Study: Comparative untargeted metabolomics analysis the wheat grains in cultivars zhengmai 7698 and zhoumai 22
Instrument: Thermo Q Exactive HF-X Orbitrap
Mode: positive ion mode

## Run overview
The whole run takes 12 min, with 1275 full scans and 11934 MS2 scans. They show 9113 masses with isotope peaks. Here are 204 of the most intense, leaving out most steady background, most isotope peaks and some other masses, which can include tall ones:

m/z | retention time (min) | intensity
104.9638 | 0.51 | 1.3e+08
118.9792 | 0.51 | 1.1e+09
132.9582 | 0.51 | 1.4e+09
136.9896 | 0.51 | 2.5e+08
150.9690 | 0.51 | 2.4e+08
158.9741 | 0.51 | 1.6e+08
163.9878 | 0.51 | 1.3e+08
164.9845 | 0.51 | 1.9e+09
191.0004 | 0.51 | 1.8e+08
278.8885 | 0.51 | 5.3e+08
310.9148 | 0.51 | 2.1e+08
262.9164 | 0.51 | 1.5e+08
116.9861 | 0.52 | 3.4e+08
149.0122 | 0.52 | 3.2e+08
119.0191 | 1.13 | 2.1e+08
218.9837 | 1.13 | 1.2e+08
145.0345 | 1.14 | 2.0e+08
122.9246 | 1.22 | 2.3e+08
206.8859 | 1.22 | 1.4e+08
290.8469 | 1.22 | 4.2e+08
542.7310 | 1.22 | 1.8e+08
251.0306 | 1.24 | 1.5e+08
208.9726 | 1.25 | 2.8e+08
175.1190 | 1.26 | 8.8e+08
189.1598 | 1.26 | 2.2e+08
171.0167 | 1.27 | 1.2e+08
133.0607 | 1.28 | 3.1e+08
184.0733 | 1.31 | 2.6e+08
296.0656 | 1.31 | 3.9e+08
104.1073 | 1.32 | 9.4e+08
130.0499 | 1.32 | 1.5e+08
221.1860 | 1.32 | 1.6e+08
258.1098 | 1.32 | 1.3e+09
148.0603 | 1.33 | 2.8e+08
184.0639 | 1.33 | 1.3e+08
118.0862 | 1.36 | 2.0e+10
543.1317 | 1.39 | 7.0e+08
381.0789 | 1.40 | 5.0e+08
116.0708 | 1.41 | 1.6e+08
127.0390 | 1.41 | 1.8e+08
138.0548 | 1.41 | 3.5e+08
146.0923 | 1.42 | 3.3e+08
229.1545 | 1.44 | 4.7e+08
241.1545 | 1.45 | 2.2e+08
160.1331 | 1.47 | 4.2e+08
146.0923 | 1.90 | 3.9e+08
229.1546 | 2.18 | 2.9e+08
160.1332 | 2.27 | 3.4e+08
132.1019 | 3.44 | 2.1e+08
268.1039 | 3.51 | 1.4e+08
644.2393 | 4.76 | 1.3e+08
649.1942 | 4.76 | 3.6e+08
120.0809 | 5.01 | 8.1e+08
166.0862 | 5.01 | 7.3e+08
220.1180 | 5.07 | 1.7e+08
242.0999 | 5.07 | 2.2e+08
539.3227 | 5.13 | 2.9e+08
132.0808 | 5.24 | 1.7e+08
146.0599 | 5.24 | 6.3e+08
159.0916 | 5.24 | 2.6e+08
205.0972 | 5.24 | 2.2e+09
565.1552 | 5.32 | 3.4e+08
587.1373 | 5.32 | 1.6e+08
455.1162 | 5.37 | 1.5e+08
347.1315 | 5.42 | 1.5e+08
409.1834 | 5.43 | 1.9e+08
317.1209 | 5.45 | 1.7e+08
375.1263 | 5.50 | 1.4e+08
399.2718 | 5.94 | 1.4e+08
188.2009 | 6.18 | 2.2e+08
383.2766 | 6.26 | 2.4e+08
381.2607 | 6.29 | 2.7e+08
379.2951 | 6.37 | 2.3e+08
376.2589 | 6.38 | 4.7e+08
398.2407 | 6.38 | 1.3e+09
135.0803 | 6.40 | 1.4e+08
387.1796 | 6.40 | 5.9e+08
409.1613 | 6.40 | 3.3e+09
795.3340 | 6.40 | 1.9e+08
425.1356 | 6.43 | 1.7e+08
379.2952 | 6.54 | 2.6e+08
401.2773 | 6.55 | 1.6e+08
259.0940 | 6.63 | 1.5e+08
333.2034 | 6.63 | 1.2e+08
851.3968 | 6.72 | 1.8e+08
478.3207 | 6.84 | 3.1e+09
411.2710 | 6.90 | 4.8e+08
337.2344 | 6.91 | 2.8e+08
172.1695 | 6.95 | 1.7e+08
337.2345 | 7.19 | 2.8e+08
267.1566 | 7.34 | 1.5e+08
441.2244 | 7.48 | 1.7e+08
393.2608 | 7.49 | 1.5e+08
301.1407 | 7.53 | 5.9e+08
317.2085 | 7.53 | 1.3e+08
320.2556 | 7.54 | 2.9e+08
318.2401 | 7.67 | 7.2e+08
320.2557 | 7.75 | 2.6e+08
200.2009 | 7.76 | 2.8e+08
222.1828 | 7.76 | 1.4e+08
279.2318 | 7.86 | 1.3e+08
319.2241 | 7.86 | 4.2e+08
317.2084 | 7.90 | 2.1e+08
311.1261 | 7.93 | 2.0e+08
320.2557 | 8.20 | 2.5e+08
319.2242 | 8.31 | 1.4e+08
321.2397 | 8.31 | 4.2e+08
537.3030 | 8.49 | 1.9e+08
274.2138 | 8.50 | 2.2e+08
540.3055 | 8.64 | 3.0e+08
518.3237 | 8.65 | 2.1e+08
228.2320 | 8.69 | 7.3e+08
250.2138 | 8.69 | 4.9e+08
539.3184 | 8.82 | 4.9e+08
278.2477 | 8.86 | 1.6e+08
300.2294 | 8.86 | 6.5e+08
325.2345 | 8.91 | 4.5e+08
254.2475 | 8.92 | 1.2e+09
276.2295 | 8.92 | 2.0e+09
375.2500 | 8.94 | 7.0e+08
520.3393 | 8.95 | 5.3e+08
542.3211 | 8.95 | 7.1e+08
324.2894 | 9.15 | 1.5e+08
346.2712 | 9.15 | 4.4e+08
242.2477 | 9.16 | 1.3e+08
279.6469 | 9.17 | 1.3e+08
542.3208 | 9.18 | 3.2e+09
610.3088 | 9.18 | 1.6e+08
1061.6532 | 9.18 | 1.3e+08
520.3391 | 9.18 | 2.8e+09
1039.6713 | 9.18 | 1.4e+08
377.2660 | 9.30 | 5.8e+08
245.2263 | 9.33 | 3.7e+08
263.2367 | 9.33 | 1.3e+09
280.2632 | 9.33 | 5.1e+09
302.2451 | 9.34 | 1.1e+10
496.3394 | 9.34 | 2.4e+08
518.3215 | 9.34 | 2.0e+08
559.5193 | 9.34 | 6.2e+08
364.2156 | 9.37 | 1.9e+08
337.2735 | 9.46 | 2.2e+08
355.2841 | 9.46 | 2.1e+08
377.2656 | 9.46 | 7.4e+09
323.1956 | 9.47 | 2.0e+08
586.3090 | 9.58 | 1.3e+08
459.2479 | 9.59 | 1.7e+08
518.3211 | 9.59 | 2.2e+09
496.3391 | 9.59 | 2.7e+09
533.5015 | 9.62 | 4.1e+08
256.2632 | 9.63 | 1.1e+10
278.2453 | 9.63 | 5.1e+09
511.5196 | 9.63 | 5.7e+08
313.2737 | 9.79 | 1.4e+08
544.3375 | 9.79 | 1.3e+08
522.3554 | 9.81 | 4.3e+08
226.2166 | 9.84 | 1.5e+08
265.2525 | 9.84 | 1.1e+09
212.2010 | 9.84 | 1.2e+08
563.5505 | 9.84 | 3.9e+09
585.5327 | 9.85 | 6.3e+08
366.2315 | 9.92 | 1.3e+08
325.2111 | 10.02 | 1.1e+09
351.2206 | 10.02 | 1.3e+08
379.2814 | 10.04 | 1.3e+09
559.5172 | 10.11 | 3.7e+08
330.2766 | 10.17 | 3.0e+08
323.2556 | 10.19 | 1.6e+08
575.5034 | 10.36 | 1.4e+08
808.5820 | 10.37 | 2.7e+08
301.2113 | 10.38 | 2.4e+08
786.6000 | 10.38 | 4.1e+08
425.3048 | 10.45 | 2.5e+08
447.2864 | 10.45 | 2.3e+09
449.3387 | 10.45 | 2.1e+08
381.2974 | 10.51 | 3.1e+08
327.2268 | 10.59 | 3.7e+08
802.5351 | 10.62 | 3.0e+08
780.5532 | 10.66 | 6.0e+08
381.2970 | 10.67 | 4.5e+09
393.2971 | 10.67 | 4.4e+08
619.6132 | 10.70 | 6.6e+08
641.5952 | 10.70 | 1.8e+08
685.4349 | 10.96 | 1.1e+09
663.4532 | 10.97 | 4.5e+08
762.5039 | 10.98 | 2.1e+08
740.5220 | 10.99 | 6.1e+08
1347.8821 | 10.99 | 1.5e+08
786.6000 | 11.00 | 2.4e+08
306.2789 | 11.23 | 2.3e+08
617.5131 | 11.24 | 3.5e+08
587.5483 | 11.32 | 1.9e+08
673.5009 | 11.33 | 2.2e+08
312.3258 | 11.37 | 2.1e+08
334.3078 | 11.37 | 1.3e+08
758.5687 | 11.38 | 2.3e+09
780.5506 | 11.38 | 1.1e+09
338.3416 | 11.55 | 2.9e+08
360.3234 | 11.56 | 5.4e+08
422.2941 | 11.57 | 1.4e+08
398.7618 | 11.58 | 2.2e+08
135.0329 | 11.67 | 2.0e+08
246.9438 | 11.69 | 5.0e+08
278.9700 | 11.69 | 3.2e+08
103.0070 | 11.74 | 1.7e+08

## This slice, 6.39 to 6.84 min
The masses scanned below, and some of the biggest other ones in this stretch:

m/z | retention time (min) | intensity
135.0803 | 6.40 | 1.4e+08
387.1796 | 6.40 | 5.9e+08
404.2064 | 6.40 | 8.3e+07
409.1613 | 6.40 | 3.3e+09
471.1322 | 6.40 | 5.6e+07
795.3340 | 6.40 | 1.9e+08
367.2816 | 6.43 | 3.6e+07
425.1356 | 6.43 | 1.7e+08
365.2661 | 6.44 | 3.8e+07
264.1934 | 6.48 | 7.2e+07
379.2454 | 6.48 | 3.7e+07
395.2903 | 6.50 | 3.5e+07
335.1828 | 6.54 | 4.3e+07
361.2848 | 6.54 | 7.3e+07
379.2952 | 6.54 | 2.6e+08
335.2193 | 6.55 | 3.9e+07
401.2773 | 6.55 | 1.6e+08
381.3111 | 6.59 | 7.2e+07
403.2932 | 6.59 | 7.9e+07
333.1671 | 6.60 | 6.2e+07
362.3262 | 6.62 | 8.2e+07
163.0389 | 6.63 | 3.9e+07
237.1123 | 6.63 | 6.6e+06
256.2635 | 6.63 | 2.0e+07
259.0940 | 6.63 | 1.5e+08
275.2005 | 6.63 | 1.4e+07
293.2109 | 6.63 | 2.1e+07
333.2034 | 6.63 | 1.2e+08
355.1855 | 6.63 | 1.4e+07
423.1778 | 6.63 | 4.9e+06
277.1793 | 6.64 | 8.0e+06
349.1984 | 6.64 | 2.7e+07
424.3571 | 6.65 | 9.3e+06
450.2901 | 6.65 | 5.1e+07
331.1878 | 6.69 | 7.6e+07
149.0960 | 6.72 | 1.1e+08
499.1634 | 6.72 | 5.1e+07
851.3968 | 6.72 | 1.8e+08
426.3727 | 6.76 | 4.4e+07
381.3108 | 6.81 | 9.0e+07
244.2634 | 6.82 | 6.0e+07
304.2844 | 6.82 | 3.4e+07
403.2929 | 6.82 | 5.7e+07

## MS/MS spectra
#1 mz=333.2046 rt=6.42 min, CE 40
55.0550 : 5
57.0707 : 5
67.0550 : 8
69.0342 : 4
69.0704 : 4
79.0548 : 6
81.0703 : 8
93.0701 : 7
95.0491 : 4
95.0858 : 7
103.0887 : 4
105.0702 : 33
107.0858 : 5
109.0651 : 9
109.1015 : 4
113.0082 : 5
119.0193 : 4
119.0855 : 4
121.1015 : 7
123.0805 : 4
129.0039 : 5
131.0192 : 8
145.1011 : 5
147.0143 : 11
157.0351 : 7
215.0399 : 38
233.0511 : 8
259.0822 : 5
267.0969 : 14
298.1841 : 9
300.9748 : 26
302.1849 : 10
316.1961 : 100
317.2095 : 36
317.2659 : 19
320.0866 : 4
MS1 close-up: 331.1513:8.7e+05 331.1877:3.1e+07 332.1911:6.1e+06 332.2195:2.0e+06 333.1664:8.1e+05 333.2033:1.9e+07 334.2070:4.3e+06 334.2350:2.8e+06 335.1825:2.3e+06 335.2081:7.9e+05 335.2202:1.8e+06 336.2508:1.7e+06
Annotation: Ion formula probably C18H30NaO4+. The call may need more than this one scan. Much of the strong signal is not assigned to this ion.

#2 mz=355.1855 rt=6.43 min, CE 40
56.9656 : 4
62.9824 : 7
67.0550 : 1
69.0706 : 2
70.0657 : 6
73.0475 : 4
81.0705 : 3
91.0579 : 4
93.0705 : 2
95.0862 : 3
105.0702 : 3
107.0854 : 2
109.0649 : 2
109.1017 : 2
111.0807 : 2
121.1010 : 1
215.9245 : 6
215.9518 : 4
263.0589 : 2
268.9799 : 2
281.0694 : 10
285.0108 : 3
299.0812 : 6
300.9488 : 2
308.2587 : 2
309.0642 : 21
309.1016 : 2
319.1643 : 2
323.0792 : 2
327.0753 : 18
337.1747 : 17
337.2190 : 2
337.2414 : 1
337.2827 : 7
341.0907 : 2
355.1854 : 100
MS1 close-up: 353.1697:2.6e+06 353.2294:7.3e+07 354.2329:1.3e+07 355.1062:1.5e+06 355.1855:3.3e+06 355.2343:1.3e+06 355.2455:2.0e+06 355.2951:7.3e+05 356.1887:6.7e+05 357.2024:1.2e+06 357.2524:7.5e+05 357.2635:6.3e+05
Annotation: By mass alone: 121.1010 C9H13+, 111.0807 C7H11O+, 109.1017 C8H13+, 109.0649 C7H9O+, 107.0854 C8H11+, 105.0702 C8H9+, 95.0862 C7H11+, 93.0705 C7H9+, 81.0705 C6H9+, 70.0657 C4H8N+, 69.0706 C5H9+, 67.0550 C5H7+. Often a marker: 70.0657 (proline immonium); isomers are possible. The spectrum may be mixed.

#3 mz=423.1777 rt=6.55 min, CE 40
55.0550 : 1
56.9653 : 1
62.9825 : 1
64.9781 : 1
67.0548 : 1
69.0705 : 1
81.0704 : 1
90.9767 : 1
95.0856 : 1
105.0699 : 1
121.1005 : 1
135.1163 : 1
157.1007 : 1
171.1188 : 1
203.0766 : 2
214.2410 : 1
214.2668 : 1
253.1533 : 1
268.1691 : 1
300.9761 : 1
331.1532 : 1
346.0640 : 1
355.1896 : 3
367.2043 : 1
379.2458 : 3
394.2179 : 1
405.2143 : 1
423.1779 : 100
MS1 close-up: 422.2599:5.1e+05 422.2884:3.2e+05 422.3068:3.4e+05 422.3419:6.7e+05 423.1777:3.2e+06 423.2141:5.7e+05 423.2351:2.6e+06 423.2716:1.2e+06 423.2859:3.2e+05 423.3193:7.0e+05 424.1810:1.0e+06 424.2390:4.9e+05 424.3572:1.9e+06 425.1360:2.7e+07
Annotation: By mass alone: 105.0699 C8H9+, 95.0856 C7H11+, 81.0704 C6H9+, 69.0705 C5H9+, 67.0548 C5H7+, 55.0550 C4H7+. The spectrum may be mixed.

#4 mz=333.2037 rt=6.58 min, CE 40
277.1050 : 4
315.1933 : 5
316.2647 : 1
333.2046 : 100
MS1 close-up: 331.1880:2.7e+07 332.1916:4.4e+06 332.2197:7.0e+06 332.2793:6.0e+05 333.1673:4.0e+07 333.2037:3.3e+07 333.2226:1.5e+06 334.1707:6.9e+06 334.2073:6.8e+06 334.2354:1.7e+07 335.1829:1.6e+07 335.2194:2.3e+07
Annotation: Ion formula probably C18H30NaO4+. The spectrum may be mixed.

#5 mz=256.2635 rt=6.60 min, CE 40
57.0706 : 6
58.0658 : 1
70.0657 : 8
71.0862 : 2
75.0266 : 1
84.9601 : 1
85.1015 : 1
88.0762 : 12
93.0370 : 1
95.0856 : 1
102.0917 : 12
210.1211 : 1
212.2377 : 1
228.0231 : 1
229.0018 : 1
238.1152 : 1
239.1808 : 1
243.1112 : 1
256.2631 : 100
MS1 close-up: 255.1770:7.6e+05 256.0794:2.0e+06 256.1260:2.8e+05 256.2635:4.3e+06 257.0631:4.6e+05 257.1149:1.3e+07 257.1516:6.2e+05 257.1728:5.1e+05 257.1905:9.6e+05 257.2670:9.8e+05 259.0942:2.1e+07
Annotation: Ion formula C16H34NO+; adduct and structure open.
Annotated peaks:
- m/z 57.0706 C4H9+
- m/z 58.0658 C3H8N+
- m/z 70.0657 C4H8N+
- m/z 71.0862 C5H11+
- m/z 85.1015 C6H13+
- m/z 88.0762 C4H10NO+
- m/z 95.0856 C7H11+
- m/z 102.0917 C5H12NO+
- m/z 212.2377 C14H30N+ loss of C2H4O
- m/z 256.2631 C16H34NO+ precursor

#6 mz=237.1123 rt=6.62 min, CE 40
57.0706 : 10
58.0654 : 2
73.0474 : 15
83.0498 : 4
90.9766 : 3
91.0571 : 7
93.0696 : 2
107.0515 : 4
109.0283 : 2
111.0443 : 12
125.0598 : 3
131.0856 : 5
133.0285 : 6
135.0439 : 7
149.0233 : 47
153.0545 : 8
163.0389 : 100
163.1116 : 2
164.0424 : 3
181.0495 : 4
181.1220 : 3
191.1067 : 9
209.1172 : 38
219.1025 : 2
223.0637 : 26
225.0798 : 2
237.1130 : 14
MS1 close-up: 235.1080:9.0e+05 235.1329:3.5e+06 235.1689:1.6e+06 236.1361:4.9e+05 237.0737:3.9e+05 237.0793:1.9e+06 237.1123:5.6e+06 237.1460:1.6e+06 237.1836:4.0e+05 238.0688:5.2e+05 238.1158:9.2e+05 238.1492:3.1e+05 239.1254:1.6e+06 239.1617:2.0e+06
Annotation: Ion formula C13H17O4+; adduct and structure open.
Annotated peaks:
- m/z 57.0706 C4H9+
- m/z 83.0498 C5H7O+
- m/z 111.0443 C6H7O2+
- m/z 131.0856 C10H11+
- m/z 133.0285 C8H5O2+
- m/z 135.0439 C8H7O2+
- m/z 149.0233 C8H5O3+ loss of C5H12O
- m/z 153.0545 C8H9O3+ loss of C5H8O
- m/z 163.0389 C9H7O3+ loss of C4H10O
- m/z 181.0495 C9H9O4+ loss of C4H8
- m/z 191.1067 C12H15O2+ loss of CH2O2
- m/z 209.1172 C12H17O3+ loss of CO
- m/z 237.1130 C13H17O4+ precursor

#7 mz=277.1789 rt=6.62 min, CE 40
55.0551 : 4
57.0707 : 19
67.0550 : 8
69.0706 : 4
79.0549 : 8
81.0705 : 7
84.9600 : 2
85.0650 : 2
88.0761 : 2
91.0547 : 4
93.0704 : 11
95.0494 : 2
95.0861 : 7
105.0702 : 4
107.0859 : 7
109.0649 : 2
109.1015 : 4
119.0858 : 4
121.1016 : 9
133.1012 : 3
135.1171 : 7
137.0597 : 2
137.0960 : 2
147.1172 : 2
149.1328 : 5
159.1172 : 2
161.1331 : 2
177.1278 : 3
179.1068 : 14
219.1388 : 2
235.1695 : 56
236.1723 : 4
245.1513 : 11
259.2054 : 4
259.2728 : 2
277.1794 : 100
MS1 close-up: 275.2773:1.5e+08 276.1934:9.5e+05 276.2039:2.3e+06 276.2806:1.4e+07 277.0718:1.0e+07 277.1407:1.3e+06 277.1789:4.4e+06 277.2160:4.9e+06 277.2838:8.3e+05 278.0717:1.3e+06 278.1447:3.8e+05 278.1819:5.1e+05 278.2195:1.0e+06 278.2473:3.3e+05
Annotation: Ion formula C17H25O3+; adduct and structure open.
Annotated peaks:
- m/z 55.0551 C4H7+
- m/z 57.0707 C4H9+
- m/z 67.0550 C5H7+
- m/z 69.0706 C5H9+
- m/z 79.0549 C6H7+
- m/z 81.0705 C6H9+
- m/z 85.0650 C5H9O+
- m/z 91.0547 C7H7+
- m/z 93.0704 C7H9+
- m/z 95.0861 C7H11+
- m/z 105.0702 C8H9+
- m/z 107.0859 C8H11+
- m/z 109.0649 C7H9O+
- m/z 109.1015 C8H13+
- m/z 119.0858 C9H11+
- m/z 121.1016 C9H13+
- m/z 133.1012 C10H13+
- m/z 135.1171 C10H15+
- m/z 137.0597 C8H9O2+
- m/z 137.0960 C9H13O+
- m/z 147.1172 C11H15+
- m/z 149.1328 C11H17+
- m/z 177.1278 C12H17O+
- m/z 179.1068 C11H15O2+ loss of C6H10O
- m/z 219.1388 C14H19O2+ loss of C3H6O
- m/z 235.1695 C15H23O2+ loss of C2H2O
- m/z 277.1794 C17H25O3+ precursor

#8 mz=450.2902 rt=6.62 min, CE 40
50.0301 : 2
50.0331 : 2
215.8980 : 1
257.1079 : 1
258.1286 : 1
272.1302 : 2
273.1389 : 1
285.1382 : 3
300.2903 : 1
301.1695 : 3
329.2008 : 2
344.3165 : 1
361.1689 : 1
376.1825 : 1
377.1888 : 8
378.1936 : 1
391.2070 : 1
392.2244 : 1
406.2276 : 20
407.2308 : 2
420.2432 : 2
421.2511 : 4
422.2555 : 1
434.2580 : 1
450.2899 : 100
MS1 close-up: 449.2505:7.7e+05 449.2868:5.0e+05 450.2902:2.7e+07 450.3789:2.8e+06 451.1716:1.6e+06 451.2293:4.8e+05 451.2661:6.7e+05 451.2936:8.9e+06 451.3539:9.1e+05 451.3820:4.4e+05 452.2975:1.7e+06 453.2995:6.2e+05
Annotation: Ion formula C31H36N3+; adduct and structure open.
Annotated peaks:
- m/z 273.1389 C19H17N2+
- m/z 406.2276 C28H28N3+ loss of C3H8
- m/z 420.2432 C29H30N3+ loss of C2H6
- m/z 421.2511 C29H31N3+•
- m/z 450.2899 C31H36N3+ precursor

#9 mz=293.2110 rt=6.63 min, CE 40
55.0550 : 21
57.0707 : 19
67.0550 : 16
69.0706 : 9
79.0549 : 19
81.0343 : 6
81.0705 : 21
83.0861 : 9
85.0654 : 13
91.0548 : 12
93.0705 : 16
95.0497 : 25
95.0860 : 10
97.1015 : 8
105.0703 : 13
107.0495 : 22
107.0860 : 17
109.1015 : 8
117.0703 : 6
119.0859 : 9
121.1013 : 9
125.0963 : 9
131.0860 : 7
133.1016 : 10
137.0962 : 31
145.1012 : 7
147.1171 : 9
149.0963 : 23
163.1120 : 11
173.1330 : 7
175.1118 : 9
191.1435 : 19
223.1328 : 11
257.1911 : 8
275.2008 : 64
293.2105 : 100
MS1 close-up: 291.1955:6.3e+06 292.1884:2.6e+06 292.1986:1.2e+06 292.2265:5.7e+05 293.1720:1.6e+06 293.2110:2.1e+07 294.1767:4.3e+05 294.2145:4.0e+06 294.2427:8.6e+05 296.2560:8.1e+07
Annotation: Ion formula C18H29O3+; adduct and structure open.
Annotated peaks:
- m/z 55.0550 C4H7+
- m/z 57.0707 C4H9+
- m/z 67.0550 C5H7+
- m/z 69.0706 C5H9+
- m/z 79.0549 C6H7+
- m/z 81.0343 C5H5O+
- m/z 81.0705 C6H9+
- m/z 83.0861 C6H11+
- m/z 85.0654 C5H9O+
- m/z 91.0548 C7H7+
- m/z 93.0705 C7H9+
- m/z 95.0497 C6H7O+
- m/z 95.0860 C7H11+
- m/z 97.1015 C7H13+
- m/z 105.0703 C8H9+
- m/z 107.0495 C7H7O+
- m/z 107.0860 C8H11+
- m/z 109.1015 C8H13+
- m/z 117.0703 C9H9+
- m/z 119.0859 C9H11+
- m/z 121.1013 C9H13+
- m/z 125.0963 C8H13O+
- m/z 131.0860 C10H11+
- m/z 133.1016 C10H13+
- m/z 137.0962 C9H13O+
- m/z 145.1012 C11H13+
- m/z 147.1171 C11H15+
- m/z 149.0963 C10H13O+
- m/z 163.1120 C11H15O+
- m/z 173.1330 C13H17+
- m/z 175.1118 C12H15O+
- m/z 191.1435 C13H19O+
- m/z 223.1328 C13H19O3+ loss of C5H10
- m/z 257.1911 C18H25O+ loss of 2 H2O
- m/z 275.2008 C18H27O2+ loss of H2O
- m/z 293.2105 C18H29O3+ precursor

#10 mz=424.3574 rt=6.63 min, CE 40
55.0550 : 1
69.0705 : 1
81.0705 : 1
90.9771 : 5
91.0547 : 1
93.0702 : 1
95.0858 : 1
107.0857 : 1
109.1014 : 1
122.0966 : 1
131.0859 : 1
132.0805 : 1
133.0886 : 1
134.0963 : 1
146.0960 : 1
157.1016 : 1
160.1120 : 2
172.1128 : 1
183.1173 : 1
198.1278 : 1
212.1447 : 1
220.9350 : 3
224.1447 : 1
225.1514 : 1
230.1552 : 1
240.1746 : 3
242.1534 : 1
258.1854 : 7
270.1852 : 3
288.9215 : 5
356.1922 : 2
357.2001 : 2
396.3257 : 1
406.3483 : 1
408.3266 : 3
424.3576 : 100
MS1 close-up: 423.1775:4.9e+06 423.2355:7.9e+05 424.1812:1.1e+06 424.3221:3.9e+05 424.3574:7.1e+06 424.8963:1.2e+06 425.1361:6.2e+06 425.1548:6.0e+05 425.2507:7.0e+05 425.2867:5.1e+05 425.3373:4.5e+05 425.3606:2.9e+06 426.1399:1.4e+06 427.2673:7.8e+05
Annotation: Ion formula C29H46NO+; adduct and structure open. Another ion of the same compound would help confirm this.
Annotated peaks:
- m/z 55.0550 C4H7+
- m/z 69.0705 C5H9+
- m/z 81.0705 C6H9+
- m/z 91.0547 C7H7+
- m/z 93.0702 C7H9+
- m/z 95.0858 C7H11+
- m/z 107.0857 C8H11+
- m/z 109.1014 C8H13+
- m/z 122.0966 C8H12N+
- m/z 131.0859 C10H11+
- m/z 132.0805 C9H10N+
- m/z 134.0963 C9H12N+
- m/z 146.0960 C10H12N+
- m/z 157.1016 C12H13+
- m/z 160.1120 C11H14N+
- m/z 172.1128 C12H14N+
- m/z 183.1173 C14H15+
- m/z 198.1278 C14H16N+
- m/z 212.1447 C15H18N+
- m/z 224.1447 C16H18N+
- m/z 225.1514 C16H19N+•
- m/z 230.1552 C15H20NO+
- m/z 240.1746 C17H22N+
- m/z 258.1854 C17H24NO+
- m/z 270.1852 C18H24NO+
- m/z 396.3257 C27H42NO+ loss of C2H4
- m/z 406.3483 C29H44N+ loss of H2O
- m/z 408.3266 C28H42NO+ loss of CH4
- m/z 424.3576 C29H46NO+ precursor

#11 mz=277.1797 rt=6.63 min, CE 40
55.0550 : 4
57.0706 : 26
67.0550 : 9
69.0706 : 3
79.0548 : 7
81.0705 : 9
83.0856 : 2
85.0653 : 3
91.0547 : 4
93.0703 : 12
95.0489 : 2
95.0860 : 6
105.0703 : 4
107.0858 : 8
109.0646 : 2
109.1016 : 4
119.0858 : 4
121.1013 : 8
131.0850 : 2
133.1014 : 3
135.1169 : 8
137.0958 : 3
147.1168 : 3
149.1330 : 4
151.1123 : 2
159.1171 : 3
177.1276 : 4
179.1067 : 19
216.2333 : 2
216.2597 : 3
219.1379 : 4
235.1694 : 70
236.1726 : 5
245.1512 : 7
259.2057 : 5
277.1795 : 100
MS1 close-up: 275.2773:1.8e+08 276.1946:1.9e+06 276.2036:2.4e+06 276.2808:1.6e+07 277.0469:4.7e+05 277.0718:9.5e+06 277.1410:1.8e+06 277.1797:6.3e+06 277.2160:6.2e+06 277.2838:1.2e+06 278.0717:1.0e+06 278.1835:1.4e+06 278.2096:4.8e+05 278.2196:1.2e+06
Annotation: Ion formula C17H25O3+; adduct and structure open.
Annotated peaks:
- m/z 55.0550 C4H7+
- m/z 57.0706 C4H9+
- m/z 67.0550 C5H7+
- m/z 69.0706 C5H9+
- m/z 79.0548 C6H7+
- m/z 81.0705 C6H9+
- m/z 85.0653 C5H9O+
- m/z 91.0547 C7H7+
- m/z 93.0703 C7H9+
- m/z 95.0860 C7H11+
- m/z 105.0703 C8H9+
- m/z 107.0858 C8H11+
- m/z 109.1016 C8H13+
- m/z 119.0858 C9H11+
- m/z 121.1013 C9H13+
- m/z 133.1014 C10H13+
- m/z 135.1169 C10H15+
- m/z 147.1168 C11H15+
- m/z 149.1330 C11H17+
- m/z 177.1276 C12H17O+
- m/z 179.1067 C11H15O2+ loss of C6H10O
- m/z 219.1379 C14H19O2+ loss of C3H6O
- m/z 235.1694 C15H23O2+ loss of C2H2O
- m/z 277.1795 C17H25O3+ precursor

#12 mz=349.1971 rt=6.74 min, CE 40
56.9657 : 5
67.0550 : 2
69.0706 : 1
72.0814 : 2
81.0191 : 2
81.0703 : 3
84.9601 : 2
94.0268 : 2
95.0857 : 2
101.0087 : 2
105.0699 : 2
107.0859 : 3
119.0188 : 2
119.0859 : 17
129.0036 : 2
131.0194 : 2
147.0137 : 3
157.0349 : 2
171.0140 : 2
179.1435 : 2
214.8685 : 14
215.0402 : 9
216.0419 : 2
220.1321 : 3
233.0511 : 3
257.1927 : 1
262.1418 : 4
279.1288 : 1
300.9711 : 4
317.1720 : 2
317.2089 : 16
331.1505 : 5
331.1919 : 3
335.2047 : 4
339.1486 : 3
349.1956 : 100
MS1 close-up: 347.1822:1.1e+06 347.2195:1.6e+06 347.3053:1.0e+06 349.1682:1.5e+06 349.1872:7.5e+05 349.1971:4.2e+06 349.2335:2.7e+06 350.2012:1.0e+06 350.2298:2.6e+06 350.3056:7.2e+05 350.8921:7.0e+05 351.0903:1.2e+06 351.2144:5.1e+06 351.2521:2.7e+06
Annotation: By mass alone: 119.0859 C9H11+, 107.0859 C8H11+, 105.0699 C8H9+, 95.0857 C7H11+, 81.0703 C6H9+, 72.0814 C4H10N+, 69.0706 C5H9+, 67.0550 C5H7+. The spectrum may be mixed.

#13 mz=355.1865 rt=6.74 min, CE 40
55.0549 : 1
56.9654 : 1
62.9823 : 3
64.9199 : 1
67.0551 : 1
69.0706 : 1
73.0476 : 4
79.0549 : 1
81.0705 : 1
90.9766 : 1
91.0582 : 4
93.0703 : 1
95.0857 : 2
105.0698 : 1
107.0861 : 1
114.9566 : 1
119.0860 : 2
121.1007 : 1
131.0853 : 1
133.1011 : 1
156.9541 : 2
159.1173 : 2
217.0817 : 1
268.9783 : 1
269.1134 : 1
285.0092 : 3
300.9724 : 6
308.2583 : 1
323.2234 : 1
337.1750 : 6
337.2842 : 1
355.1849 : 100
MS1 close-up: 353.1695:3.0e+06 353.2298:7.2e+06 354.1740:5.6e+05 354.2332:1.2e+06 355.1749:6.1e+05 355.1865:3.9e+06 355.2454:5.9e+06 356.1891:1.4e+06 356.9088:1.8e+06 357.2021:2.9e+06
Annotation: Reads as calcium adduct ion (CaC17H33NO2S+). A better scan would help confirm this. The spectrum may be mixed.

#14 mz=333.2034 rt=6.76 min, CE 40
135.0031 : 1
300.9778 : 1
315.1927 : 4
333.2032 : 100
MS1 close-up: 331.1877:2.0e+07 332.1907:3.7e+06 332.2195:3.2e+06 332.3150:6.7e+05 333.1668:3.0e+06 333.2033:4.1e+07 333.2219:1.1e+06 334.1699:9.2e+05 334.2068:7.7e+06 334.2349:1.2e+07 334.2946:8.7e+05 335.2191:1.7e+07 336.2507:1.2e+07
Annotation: Ion formula probably C18H30NaO4+.
Annotated peaks:
- m/z 315.1927 C18H28NaO3+ loss of H2O
- m/z 333.2032 C18H30NaO4+ precursor

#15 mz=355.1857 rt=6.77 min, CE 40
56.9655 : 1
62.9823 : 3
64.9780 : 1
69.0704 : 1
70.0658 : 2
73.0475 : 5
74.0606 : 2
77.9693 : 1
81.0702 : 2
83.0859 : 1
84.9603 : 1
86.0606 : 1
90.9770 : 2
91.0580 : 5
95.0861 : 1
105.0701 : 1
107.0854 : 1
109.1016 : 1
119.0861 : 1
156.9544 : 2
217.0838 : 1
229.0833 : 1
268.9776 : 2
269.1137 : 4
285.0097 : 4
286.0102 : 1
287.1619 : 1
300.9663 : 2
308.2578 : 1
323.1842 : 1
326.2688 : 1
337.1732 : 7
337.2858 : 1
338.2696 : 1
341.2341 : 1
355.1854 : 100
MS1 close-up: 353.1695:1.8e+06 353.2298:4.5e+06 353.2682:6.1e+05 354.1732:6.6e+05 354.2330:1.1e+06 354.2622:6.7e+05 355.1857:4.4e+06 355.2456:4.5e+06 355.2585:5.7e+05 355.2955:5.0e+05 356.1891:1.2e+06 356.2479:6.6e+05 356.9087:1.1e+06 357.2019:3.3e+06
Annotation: Reads as calcium adduct ion (CaC17H33NO2S+). A better scan would help confirm this. The spectrum may be mixed.

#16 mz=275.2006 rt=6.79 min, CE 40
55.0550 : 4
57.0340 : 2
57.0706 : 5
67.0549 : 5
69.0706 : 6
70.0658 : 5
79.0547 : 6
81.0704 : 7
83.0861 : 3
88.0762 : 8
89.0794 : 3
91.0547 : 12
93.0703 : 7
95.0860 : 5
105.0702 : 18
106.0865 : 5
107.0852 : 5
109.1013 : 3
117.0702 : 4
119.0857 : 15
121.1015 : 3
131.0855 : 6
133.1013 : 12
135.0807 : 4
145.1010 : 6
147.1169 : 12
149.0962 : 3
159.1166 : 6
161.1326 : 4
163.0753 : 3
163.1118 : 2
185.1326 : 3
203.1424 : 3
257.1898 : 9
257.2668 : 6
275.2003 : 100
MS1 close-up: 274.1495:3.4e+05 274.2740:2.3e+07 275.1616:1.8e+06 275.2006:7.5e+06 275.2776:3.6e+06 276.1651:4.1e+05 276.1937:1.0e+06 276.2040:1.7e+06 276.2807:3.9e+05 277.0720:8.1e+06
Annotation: Losses from the precursor: H2O to 257.1898. By mass alone: 161.1326 C12H17+, 149.0962 C10H13O+, 147.1169 C11H15+, 145.1010 C11H13+, 135.0807 C9H11O+, 133.1013 C10H13+, 131.0855 C10H11+, 121.1015 C9H13+, 119.0857 C9H11+, 117.0702 C9H9+, 109.1013 C8H13+, 107.0852 C8H11+, 105.0702 C8H9+, 95.0860 C7H11+, 93.0703 C7H9+, 91.0547 C7H7+, 83.0861 C6H11+, 81.0704 C6H9+, 79.0547 C6H7+, 70.0658 C4H8N+, 69.0706 C5H9+, 67.0549 C5H7+, 57.0706 C4H9+, 57.0340 C3H5O+, 55.0550 C4H7+. Often a marker: 91.0547 (benzyl or tropylium), 70.0658 (proline immonium); isomers are possible.

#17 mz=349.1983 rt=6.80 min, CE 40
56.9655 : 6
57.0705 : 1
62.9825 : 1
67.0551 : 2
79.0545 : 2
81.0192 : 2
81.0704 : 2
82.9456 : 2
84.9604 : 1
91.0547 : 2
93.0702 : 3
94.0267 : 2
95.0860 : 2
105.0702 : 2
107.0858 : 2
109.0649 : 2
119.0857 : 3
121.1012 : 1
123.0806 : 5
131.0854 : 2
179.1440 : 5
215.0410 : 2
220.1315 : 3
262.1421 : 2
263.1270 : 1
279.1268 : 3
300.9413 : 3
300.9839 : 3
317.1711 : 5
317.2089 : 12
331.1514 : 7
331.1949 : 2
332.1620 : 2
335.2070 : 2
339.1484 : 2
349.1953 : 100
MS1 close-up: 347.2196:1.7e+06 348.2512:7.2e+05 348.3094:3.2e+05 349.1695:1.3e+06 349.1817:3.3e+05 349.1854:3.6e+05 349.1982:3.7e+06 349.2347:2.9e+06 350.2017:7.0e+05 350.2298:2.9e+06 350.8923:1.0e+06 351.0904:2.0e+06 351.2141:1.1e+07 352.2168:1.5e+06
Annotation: By mass alone: 131.0854 C10H11+, 123.0806 C8H11O+, 121.1012 C9H13+, 119.0857 C9H11+, 109.0649 C7H9O+, 107.0858 C8H11+, 105.0702 C8H9+, 95.0860 C7H11+, 93.0702 C7H9+, 91.0547 C7H7+, 81.0704 C6H9+, 79.0545 C6H7+, 57.0705 C4H9+. Often a marker: 91.0547 (benzyl or tropylium); isomers are possible. The spectrum may be mixed.

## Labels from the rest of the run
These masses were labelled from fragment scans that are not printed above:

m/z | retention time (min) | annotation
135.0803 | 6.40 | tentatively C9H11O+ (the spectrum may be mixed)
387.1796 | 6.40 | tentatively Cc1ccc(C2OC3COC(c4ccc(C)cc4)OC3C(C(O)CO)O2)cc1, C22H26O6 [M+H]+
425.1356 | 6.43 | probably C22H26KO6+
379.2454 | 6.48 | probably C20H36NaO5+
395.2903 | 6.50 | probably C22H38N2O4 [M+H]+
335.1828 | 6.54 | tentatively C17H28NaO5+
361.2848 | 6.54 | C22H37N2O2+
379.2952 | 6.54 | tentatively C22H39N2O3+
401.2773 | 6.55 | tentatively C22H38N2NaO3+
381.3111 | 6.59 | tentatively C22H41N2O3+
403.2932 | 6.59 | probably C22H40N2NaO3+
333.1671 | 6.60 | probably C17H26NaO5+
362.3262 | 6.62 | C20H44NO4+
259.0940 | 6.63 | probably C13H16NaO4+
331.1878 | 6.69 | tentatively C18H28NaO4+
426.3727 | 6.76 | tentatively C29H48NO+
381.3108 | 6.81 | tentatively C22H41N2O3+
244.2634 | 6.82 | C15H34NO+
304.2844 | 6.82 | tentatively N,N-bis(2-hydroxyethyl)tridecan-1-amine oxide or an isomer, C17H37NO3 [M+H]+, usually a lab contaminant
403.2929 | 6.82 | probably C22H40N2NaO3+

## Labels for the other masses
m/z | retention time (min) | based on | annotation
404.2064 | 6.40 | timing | probably [M+NH4]+ of the molecule that gives 387.1796 (C22H26O6)
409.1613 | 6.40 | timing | probably [M+Na]+ of the molecule that gives 387.1796 (C22H26O6)
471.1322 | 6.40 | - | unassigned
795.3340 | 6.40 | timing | probably [2M+Na]+ of the molecule that gives 387.1796 (C22H26O6)
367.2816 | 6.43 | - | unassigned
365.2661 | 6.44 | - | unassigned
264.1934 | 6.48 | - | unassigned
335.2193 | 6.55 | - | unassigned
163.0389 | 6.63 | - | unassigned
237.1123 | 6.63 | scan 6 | C13H17O4+
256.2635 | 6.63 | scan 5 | C16H34NO+
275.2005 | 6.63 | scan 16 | unassigned
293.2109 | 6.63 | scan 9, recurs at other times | C18H29O3+ (perhaps background, or a peak's tail)
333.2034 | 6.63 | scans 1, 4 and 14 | tentatively C18H30NaO4+ (the spectrum may be mixed)
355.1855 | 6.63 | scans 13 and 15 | probably a calcium adduct ion
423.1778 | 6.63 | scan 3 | unassigned
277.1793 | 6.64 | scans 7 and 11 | C17H25O3+
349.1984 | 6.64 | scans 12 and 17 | unassigned
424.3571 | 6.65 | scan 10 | probably C29H46NO+
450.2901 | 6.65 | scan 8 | C31H36N3+
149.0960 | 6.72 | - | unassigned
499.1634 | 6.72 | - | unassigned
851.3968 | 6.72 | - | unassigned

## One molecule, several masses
- At 6.40 min, 4 masses probably come from one molecule, tentatively Cc1ccc(C2OC3COC(c4ccc(C)cc4)OC3C(C(O)CO)O2)cc1 (C22H26O6): 387.1796 [M+H]+, 409.1613 [M+Na]+, 404.2064 [M+NH4]+ and 795.3340 [2M+Na]+.